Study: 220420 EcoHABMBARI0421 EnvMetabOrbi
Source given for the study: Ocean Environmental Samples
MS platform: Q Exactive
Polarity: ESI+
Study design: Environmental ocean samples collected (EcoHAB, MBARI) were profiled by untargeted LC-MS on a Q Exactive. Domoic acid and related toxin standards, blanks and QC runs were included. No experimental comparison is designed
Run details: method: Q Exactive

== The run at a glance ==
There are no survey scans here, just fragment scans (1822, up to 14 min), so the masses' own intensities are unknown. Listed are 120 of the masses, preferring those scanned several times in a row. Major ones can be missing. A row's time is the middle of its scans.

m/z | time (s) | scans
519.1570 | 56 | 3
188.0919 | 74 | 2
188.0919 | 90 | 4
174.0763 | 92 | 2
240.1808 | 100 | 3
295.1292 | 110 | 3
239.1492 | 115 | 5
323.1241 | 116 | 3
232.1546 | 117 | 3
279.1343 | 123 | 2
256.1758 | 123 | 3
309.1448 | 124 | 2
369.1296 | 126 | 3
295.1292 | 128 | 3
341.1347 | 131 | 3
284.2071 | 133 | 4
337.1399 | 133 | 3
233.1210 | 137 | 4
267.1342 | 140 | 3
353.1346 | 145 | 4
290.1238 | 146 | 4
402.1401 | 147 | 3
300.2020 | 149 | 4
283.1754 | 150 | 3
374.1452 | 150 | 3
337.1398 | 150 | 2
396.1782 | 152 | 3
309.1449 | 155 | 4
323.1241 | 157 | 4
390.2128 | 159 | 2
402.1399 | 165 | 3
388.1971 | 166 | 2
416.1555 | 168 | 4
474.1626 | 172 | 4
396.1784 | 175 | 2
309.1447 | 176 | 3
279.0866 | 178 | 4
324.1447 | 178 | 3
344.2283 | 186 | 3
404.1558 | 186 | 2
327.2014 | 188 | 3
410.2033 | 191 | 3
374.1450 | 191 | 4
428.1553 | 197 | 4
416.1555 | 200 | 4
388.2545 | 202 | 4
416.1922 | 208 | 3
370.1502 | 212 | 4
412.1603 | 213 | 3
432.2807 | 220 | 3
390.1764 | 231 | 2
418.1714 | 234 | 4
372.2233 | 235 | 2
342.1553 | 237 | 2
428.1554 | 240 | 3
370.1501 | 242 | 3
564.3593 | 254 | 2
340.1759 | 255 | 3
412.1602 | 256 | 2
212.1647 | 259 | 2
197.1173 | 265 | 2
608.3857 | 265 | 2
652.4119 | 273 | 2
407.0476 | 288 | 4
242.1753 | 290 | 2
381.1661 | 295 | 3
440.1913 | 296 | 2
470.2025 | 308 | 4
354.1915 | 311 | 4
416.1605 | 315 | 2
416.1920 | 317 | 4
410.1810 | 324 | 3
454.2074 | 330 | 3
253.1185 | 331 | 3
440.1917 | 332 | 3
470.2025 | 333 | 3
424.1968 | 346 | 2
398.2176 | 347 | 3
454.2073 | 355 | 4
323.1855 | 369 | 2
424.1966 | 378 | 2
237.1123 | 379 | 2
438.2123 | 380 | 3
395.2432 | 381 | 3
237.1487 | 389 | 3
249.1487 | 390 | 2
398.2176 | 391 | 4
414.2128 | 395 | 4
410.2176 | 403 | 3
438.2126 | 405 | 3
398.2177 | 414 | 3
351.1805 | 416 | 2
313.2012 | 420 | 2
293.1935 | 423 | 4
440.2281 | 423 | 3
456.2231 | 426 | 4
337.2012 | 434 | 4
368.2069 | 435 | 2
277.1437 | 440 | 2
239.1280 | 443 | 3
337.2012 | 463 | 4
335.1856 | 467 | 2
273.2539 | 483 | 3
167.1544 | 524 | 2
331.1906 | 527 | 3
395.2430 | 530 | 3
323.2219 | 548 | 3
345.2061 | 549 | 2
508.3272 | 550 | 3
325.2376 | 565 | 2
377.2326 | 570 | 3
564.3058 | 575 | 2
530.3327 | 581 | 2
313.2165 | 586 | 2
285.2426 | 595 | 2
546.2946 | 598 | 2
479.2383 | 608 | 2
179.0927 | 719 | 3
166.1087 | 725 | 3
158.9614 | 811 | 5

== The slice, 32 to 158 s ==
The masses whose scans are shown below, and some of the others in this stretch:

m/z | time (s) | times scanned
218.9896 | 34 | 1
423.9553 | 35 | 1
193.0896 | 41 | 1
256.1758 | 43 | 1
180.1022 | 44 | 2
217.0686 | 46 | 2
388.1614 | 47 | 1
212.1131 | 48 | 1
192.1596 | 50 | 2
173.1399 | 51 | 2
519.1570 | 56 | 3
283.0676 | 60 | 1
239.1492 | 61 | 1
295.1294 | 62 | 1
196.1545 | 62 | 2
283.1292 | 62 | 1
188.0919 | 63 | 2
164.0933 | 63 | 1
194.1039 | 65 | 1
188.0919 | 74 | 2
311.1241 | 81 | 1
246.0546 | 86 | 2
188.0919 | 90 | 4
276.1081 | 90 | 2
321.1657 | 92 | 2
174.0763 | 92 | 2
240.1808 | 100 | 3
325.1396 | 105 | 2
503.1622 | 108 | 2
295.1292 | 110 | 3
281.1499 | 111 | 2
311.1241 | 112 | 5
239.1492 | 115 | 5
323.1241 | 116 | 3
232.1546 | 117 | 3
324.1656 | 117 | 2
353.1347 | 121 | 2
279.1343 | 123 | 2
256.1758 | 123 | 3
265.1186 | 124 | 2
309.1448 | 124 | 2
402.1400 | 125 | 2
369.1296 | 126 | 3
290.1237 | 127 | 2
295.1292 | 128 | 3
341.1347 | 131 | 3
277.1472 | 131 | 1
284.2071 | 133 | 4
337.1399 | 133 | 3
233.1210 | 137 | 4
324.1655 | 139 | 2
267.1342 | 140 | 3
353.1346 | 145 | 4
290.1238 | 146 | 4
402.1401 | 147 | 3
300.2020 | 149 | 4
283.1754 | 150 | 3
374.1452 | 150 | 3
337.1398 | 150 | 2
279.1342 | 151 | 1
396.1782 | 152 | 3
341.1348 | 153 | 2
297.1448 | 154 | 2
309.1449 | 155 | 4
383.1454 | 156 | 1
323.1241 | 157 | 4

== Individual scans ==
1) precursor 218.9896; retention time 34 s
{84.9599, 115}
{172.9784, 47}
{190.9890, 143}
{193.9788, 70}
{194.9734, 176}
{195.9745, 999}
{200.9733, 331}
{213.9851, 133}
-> Likely inorganic or metal-containing ion.

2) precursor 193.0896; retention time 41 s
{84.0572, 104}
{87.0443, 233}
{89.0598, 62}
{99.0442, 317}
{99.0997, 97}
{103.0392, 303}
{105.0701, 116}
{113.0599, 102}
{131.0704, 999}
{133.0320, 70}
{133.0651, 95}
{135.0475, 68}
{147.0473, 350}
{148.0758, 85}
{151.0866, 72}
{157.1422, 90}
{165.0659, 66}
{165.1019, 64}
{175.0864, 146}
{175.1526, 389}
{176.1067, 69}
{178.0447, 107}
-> Precursor loses C2H6O to 147.0473. Low-mass fragments fit 131.0704 C6H11O3+, 103.0392 C4H7O3+, 89.0598 C4H9O2+, 87.0443 C4H7O2+.

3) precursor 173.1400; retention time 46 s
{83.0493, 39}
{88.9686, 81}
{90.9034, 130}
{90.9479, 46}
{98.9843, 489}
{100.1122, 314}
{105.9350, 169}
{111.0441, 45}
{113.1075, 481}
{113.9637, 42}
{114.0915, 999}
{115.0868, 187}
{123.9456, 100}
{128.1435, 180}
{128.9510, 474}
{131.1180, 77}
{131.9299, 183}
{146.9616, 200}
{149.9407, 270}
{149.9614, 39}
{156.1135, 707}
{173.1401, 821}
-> Likely formula C7H16N4O ([M+H]+, ion C7H17N4O+).
Chance of each structure for C7H16N4O [M+H]+: Acetylagmatine, CC(=O)NCCCCNC(=N)N: 0.31; none of these: 0.69
Peaks: 173.1401: C7H17N4O+ precursor; 156.1135: C7H14N3O+; 131.1180: C6H15N2O+; 115.0868: C5H11N2O+; 114.0915: C6H12NO+; 113.1075: C6H13N2+; 100.1122: C6H14N+

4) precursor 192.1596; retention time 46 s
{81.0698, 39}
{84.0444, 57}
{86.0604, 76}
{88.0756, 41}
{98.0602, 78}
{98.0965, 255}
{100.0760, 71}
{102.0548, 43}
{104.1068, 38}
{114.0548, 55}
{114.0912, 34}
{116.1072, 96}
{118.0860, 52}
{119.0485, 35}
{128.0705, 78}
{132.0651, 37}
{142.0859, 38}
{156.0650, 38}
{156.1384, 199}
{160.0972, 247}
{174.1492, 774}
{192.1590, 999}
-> Likely formula C9H21NO3 ([M+H]+, ion C9H22NO3+).
Chance of each structure for C9H21NO3 [M+H]+: Triisopropanolamine, CC(O)CN(CC(C)O)CC(C)O: 0.12; none of these: 0.88
Peaks: 192.1590: C9H22NO3+ precursor; 174.1492: C9H20NO2+; 156.1384: C9H18NO+; 118.0860: C5H12NO2+; 116.1072: C6H14NO+; 114.0912: C6H12NO+; 104.1068: C5H14NO+; 102.0548: C4H8NO2+; 100.0760: C5H10NO+; 98.0965: C6H12N+; 98.0602: C5H8NO+; 88.0756: C4H10NO+; 86.0604: C4H8NO+; 84.0444: C4H6NO+; 81.0698: C6H9+

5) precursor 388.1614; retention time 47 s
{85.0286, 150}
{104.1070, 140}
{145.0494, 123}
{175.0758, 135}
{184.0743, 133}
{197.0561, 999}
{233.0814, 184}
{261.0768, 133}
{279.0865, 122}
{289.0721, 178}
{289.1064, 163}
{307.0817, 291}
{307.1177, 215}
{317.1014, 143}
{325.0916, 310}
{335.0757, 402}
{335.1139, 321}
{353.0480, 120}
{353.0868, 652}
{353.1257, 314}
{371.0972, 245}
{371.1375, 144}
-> Likely formula C17H22O9 ([M+NH4]+, ion C17H26NO9+).

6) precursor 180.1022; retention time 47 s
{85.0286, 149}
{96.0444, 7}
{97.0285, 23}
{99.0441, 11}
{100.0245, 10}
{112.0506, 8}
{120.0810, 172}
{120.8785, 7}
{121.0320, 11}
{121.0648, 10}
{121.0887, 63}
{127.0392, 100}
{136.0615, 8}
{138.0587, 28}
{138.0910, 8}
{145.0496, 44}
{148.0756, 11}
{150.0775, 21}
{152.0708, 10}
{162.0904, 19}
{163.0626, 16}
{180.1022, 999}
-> Precursor loses C2H4O2 to 120.0810. Low-mass fragments fit 152.0708 C8H10NO2+, 121.0648 C8H9O+, 120.0810 C8H10N+, 99.0441 C5H7O2+, 97.0285 C5H5O2+, 85.0286 C4H5O2+. Commonly read as 120.0810 (phenylalanine immonium), though other structures fit.

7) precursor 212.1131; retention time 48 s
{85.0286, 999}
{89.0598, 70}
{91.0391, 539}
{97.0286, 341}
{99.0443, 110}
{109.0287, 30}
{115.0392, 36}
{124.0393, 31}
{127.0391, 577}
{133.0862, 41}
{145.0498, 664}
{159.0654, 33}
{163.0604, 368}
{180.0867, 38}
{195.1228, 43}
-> Tentatively Methyl beta-galactoside, COC1OC(CO)C(O)C(O)C1O or a related isomer (C7H14O6, [M+NH4]+). Class: Organooxygen compounds.
Peaks: 163.0604: C6H11O5+; 145.0498: C6H9O4+; 133.0862: C6H13O3+; 127.0391: C6H7O3+; 99.0443: C5H7O2+; 97.0286: C5H5O2+; 91.0391: C3H7O3+; 89.0598: C4H9O2+; 85.0286: C4H5O2+

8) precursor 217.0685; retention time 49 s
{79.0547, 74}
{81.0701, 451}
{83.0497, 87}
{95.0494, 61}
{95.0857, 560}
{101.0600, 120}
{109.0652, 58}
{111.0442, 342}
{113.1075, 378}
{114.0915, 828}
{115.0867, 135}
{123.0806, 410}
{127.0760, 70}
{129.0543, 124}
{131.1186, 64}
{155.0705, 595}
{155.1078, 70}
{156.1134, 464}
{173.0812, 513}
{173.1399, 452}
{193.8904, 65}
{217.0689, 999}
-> Comes out with scan 7, and the two masses fit one molecule, C7H14O6, as [M+NH4]+ there and [M+Na]+ here. So this ion is probably C7H14NaO6+.

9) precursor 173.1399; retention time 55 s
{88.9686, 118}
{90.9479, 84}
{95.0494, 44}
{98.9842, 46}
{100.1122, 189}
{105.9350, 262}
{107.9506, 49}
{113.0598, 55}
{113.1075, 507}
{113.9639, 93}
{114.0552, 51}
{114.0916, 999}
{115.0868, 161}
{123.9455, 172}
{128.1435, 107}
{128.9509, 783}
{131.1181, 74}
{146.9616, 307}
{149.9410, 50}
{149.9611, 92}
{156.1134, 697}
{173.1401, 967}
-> [M+H]+ of C7H16N4O; best candidate, uncertain: Acetylagmatine, CC(=O)NCCCCNC(=N)N. Class: Carboxylic acids and derivatives.
Chance of each structure for C7H16N4O [M+H]+: Acetylagmatine, CC(=O)NCCCCNC(=N)N: 0.55; CN(C=O)CCCCNC(=N)N (in silico): 0.04; none of these: 0.41
Peaks: 173.1401: C7H17N4O+ precursor; 156.1134: C7H14N3O+; 131.1181: C6H15N2O+; 115.0868: C5H11N2O+; 114.0916: C6H12NO+; 113.1075: C6H13N2+; 100.1122: C6H14N+

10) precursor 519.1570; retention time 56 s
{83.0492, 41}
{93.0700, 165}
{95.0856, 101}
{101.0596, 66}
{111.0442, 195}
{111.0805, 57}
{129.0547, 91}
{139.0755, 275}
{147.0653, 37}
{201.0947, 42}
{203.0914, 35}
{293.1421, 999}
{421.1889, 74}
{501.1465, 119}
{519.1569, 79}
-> Precursor loses H2O to 501.1465. Low-mass fragments fit 129.0547 C6H9O3+, 111.0805 C7H11O+, 111.0442 C6H7O2+, 101.0596 C5H9O2+, 95.0856 C7H11+, 93.0700 C7H9+. Formula candidates: C26H28N2NaO6S+ 0.23.

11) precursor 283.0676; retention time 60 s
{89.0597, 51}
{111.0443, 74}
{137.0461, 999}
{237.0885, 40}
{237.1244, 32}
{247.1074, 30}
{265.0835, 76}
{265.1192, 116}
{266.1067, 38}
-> Best ion formula, uncertain: C10H11N4O6+.
Chance of each structure for C10H10N4O6 [M+H]+: O=C(O)C1OC(n2cnc3c(=O)[nH]cnc32)C(O)C1O: 0.20; none of these: 0.80
Peaks: 137.0461: C5H5N4O+; 111.0443: C6H7O2+

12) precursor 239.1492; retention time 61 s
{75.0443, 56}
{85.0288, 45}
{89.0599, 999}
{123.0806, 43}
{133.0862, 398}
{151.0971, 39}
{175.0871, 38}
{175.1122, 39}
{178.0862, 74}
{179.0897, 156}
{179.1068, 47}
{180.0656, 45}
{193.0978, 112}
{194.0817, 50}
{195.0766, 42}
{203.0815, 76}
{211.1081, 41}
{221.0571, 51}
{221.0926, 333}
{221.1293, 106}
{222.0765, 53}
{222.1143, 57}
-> Low-mass fragments fit 133.0862 C6H13O3+, 89.0599 C4H9O2+, 75.0443 C3H7O2+. Commonly read as 133.0862 (polyethylene glycol unit), 89.0599 (polyethylene glycol unit), though other structures fit.

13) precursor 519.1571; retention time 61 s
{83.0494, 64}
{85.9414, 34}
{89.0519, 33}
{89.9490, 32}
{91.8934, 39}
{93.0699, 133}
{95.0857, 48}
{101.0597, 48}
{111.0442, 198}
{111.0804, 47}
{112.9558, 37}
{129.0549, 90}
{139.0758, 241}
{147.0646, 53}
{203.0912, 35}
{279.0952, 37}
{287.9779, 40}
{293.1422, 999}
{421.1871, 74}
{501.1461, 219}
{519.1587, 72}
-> C20H22F2N10O3P+ fits the precursor's mass; [M+H]+ of C20H21F2N10O3P. Structure not assigned.
Peaks: 519.1587: C20H22F2N10O3P+ precursor; 95.0857: C7H11+; 93.0699: C7H9+

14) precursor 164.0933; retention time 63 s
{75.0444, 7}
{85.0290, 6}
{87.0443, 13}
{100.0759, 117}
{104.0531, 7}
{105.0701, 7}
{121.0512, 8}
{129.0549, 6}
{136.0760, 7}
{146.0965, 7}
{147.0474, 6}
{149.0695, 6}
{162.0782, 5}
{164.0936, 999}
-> Low-mass fragments fit 136.0760 C8H10NO+, 121.0512 C5H5N4+, 105.0701 C8H9+, 100.0759 C5H10NO+, 87.0443 C4H7O2+, 75.0444 C3H7O2+.

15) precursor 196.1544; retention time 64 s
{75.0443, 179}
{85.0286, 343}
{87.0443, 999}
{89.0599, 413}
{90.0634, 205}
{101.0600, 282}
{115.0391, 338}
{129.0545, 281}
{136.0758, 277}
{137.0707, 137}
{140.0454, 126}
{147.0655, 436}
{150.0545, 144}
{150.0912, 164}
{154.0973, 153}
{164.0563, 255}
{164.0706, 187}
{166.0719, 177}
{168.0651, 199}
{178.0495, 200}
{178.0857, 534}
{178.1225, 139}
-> Likely formula C8H18O4 ([M+NH4]+, ion C8H22NO4+).

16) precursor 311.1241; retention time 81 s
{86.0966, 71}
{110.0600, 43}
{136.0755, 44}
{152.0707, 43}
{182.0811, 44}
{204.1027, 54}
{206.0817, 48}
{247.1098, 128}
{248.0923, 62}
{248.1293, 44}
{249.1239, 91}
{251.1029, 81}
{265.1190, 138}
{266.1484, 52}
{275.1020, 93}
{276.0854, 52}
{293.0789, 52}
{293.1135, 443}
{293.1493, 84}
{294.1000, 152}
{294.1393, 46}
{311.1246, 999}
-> Likely formula C14H18N2O6 ([M+H]+, ion C14H19N2O6+).
Peaks: 311.1246: C14H19N2O6+ precursor; 293.1135: C14H17N2O5+; 275.1020: C14H15N2O4+; 265.1190: C13H17N2O4+; 251.1029: C12H15N2O4+; 249.1239: C13H17N2O3+; 248.0923: C13H14NO4+; 206.0817: C11H12NO3+; 204.1027: C12H14NO2+; 182.0811: C9H12NO3+; 152.0707: C8H10NO2+; 136.0755: C8H10NO+; 110.0600: C6H8NO+; 86.0966: C5H12N+

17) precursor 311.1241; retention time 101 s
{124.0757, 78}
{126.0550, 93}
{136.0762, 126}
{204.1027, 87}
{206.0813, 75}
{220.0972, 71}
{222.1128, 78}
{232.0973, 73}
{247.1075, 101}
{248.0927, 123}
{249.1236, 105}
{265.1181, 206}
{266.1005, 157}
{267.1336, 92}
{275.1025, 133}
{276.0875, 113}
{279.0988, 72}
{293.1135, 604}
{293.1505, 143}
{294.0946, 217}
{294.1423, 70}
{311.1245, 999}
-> Likely formula C14H18N2O6 ([M+H]+, ion C14H19N2O6+).
Peaks: 311.1245: C14H19N2O6+ precursor; 293.1135: C14H17N2O5+; 279.0988: C13H15N2O5+; 276.0875: C14H14NO5+; 275.1025: C14H15N2O4+; 267.1336: C13H19N2O4+; 265.1181: C13H17N2O4+; 249.1236: C13H17N2O3+; 248.0927: C13H14NO4+; 247.1075: C13H15N2O3+; 232.0973: C13H14NO3+; 222.1128: C12H16NO3+; 220.0972: C12H14NO3+; 206.0813: C11H12NO3+; 204.1027: C12H14NO2+; 136.0762: C8H10NO+; 126.0550: C6H8NO2+; 124.0757: C7H10NO+

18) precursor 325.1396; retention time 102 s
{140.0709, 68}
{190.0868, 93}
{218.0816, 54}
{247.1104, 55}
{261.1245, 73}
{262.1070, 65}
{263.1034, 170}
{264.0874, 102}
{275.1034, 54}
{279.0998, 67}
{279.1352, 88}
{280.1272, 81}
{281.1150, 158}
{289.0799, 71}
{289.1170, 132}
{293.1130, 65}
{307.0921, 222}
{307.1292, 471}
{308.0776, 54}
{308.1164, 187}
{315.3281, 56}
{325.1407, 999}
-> Likely formula C15H20N2O6 ([M+H]+, ion C15H21N2O6+).
Peaks: 325.1407: C15H21N2O6+ precursor; 307.1292: C15H19N2O5+; 293.1130: C14H17N2O5+; 279.1352: C14H19N2O4+; 275.1034: C14H15N2O4+; 264.0874: C13H14NO5+; 263.1034: C13H15N2O4+; 262.1070: C14H16NO4+; 261.1245: C14H17N2O3+; 218.0816: C12H12NO3+; 190.0868: C11H12NO2+; 140.0709: C7H10NO2+

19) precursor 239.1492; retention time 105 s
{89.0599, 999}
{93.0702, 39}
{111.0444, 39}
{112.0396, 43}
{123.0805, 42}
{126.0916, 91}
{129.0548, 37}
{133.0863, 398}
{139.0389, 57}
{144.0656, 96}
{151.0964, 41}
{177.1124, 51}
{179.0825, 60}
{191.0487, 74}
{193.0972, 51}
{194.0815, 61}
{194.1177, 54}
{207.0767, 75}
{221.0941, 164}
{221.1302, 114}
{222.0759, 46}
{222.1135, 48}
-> Low-mass fragments fit 133.0863 C6H13O3+, 126.0916 C7H12NO+, 89.0599 C4H9O2+. Commonly read as 133.0863 (polyethylene glycol unit), 89.0599 (polyethylene glycol unit), though other structures fit. Formula candidates: C10H23O6+ 0.28.

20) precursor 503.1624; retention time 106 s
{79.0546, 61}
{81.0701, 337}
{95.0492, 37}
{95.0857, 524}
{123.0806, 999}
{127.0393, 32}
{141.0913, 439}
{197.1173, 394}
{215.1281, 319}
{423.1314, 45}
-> Formula candidates: C18H31O16+ 0.64. Under C18H31O16+: assigned product ions: 215.1281 C11H19O4+, 197.1173 C11H17O3+, 141.0913 C8H13O2+, 123.0806 C8H11O+, 95.0857 C7H11+, 81.0701 C6H9+, 79.0546 C6H7+.

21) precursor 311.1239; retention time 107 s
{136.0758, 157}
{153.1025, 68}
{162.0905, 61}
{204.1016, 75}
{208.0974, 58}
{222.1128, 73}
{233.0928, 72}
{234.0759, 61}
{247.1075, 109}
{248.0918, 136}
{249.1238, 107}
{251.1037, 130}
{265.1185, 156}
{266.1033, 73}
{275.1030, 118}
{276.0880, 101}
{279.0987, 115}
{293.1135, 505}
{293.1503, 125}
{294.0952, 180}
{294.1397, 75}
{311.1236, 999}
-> Tentatively NC(=O)CCC(NC(Cc1ccc(O)cc1)C(=O)O)C(=O)O or a related isomer (C14H18N2O6, [M+H]+). Class: Carboxylic acids and derivatives.
Peaks: 311.1236: C14H19N2O6+ precursor; 293.1135: C14H17N2O5+; 279.0987: C13H15N2O5+; 276.0880: C14H14NO5+; 275.1030: C14H15N2O4+; 266.1033: C13H16NO5+; 265.1185: C13H17N2O4+; 251.1037: C12H15N2O4+; 249.1238: C13H17N2O3+; 248.0918: C13H14NO4+; 247.1075: C13H15N2O3+; 234.0759: C12H12NO4+; 233.0928: C12H13N2O3+; 222.1128: C12H16NO3+; 208.0974: C11H14NO3+; 204.1016: C12H14NO2+; 153.1025: C8H13N2O+; 136.0758: C8H10NO+

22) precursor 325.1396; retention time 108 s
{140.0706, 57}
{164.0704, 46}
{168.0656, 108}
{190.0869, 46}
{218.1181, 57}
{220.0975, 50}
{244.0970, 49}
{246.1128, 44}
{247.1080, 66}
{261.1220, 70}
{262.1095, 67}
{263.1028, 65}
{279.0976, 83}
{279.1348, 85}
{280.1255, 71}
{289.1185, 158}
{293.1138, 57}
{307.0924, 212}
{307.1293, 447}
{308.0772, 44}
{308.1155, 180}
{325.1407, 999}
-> Likely formula C15H20N2O6 ([M+H]+, ion C15H21N2O6+).
Peaks: 325.1407: C15H21N2O6+ precursor; 307.1293: C15H19N2O5+; 293.1138: C14H17N2O5+; 289.1185: C15H17N2O4+; 279.1348: C14H19N2O4+; 279.0976: C13H15N2O5+; 263.1028: C13H15N2O4+; 247.1080: C13H15N2O3+; 246.1128: C14H16NO3+; 244.0970: C14H14NO3+; 220.0975: C12H14NO3+; 218.1181: C13H16NO2+; 190.0869: C11H12NO2+; 168.0656: C8H10NO3+; 164.0704: C9H10NO2+; 140.0706: C7H10NO2+

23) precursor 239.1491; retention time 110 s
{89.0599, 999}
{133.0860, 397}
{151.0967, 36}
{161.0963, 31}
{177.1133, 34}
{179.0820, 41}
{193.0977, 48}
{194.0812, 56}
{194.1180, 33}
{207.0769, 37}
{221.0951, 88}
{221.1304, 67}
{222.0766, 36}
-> [M+H]+ of C10H22O6, probably pentaethylene glycol, OCCOCCOCCOCCOCCO. Class: Organooxygen compounds.
Chance of each structure for C10H22O6 [M+H]+: pentaethylene glycol, OCCOCCOCCOCCOCCO: 0.76; none of these: 0.24
Peaks: 133.0860: C6H13O3+ from *CCOCCOCCO; 89.0599: C4H9O2+ from *CCOCCO

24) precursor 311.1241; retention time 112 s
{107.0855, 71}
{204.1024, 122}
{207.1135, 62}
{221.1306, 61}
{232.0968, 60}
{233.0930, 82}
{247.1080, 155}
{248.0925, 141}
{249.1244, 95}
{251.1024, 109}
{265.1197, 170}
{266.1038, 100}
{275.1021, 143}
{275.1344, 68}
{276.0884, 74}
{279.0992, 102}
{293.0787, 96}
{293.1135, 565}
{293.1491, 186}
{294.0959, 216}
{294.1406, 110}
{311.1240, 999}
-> Likely formula C14H18N2O6 ([M+H]+, ion C14H19N2O6+).
Peaks: 311.1240: C14H19N2O6+ precursor; 293.1135: C14H17N2O5+; 275.1021: C14H15N2O4+; 251.1024: C12H15N2O4+; 249.1244: C13H17N2O3+; 248.0925: C13H14NO4+; 247.1080: C13H15N2O3+; 233.0930: C12H13N2O3+; 232.0968: C13H14NO3+; 207.1135: C11H15N2O2+; 204.1024: C12H14NO2+; 107.0855: C8H11+

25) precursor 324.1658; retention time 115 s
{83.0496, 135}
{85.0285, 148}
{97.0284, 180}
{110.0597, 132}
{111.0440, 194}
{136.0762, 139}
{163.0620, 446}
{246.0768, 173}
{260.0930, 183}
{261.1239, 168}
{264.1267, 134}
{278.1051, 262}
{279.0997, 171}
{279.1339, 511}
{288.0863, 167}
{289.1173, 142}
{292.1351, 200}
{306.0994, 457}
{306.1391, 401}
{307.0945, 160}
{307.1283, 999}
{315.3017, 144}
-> Low-mass fragments fit 111.0440 C6H7O2+, 110.0597 C6H8NO+, 97.0284 C5H5O2+, 85.0285 C4H5O2+, 83.0496 C5H7O+.

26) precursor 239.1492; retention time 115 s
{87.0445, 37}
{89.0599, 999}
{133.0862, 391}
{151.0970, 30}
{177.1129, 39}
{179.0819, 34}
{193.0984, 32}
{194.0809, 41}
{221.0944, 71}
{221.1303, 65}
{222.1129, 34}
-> [M+H]+ of C10H22O6, probably pentaethylene glycol, OCCOCCOCCOCCOCCO. Class: Organooxygen compounds.
Chance of each structure for C10H22O6 [M+H]+: pentaethylene glycol, OCCOCCOCCOCCOCCO: 0.81; none of these: 0.19
Peaks: 133.0862: C6H13O3+ from *CCOCCOCCO; 89.0599: C4H9O2+ from *CCOCCO

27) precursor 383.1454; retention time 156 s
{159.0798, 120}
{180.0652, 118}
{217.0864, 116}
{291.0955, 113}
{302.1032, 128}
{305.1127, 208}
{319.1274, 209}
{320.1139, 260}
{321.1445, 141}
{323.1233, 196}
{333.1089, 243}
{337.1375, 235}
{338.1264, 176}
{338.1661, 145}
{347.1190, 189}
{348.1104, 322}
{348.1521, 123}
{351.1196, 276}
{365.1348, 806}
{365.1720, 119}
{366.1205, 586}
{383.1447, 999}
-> Precursor loses H2O to 365.1348, CH4O to 351.1196, C2H4O2 to 323.1233, C8H13NO5 to 180.0652. Formula candidates: C18H27N2O3S2+ 0.10.

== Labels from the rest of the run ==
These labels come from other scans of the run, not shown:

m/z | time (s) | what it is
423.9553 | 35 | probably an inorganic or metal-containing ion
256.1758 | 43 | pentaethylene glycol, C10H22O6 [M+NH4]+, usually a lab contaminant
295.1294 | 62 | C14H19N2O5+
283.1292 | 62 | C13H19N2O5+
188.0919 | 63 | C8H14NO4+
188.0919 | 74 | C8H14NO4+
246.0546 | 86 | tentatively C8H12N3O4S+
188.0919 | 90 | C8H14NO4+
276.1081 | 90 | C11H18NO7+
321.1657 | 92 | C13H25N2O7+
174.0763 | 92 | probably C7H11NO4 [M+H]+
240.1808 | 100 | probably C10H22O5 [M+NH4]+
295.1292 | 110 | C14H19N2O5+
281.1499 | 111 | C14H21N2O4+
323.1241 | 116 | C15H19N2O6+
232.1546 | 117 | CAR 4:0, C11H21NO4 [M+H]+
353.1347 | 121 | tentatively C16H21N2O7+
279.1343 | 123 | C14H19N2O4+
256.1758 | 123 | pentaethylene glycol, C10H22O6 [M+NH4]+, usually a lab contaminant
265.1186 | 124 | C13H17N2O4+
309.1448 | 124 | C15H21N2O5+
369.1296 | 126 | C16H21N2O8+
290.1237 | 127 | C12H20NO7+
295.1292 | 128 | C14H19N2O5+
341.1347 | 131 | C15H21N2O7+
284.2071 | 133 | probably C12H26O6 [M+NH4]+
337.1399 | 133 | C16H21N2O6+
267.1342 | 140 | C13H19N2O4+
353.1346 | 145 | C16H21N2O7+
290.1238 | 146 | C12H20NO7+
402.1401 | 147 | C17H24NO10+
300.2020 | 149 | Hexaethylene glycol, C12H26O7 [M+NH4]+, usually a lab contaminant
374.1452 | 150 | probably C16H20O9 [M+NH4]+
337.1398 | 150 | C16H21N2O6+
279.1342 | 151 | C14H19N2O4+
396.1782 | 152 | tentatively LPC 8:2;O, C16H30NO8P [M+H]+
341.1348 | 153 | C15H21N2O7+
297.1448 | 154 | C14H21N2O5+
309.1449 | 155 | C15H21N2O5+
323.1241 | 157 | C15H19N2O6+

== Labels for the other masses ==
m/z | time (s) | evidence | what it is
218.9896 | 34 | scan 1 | probably an inorganic or metal-containing ion
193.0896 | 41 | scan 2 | not assigned
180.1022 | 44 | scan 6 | not assigned
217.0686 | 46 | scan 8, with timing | probably [M+Na]+ of the molecule that gives 212.1131 (tentatively Methyl beta-galactoside or an isomer)
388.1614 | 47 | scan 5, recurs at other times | probably C17H22O9 [M+NH4]+ (perhaps background, or a peak's tail)
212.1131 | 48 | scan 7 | tentatively Methyl beta-galactoside or an isomer, C7H14O6 [M+NH4]+
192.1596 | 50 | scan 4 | probably C9H21NO3 [M+H]+
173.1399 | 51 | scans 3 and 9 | tentatively Acetylagmatine, C7H16N4O [M+H]+
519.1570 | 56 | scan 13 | probably C20H21F2N10O3P [M+H]+
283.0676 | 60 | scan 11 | tentatively C10H11N4O6+
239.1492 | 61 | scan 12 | not assigned
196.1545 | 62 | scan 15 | probably C8H18O4 [M+NH4]+
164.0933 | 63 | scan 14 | not assigned
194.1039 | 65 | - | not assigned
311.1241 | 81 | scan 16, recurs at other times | probably C14H18N2O6 [M+H]+ (perhaps background, or a peak's tail)
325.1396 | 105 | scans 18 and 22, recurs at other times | probably C15H20N2O6 [M+H]+ (perhaps background, or a peak's tail)
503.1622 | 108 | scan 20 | not assigned
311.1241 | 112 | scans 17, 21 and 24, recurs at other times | tentatively NC(=O)CCC(NC(Cc1ccc(O)cc1)C(=O)O)C(=O)O or an isomer, C14H18N2O6 [M+H]+ (perhaps background, or a peak's tail)
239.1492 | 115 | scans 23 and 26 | likely pentaethylene glycol, C10H22O6 [M+H]+, usually a lab contaminant
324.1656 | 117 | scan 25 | not assigned
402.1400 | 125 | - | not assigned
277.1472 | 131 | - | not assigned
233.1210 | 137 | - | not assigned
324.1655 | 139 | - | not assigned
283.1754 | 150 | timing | probably [M+H]+ of the molecule that gives 300.2020 (Hexaethylene glycol), usually a lab contaminant
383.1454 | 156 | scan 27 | not assigned

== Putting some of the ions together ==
- At 48 s, 2 masses probably come from one molecule, tentatively Methyl beta-galactoside or an isomer (C7H14O6): 212.1131 [M+NH4]+ and 217.0686 [M+Na]+.
- At 149 s, 2 masses probably come from one molecule, Hexaethylene glycol (C12H26O7), usually a lab contaminant: 300.2020 [M+NH4]+ and 283.1754 [M+H]+.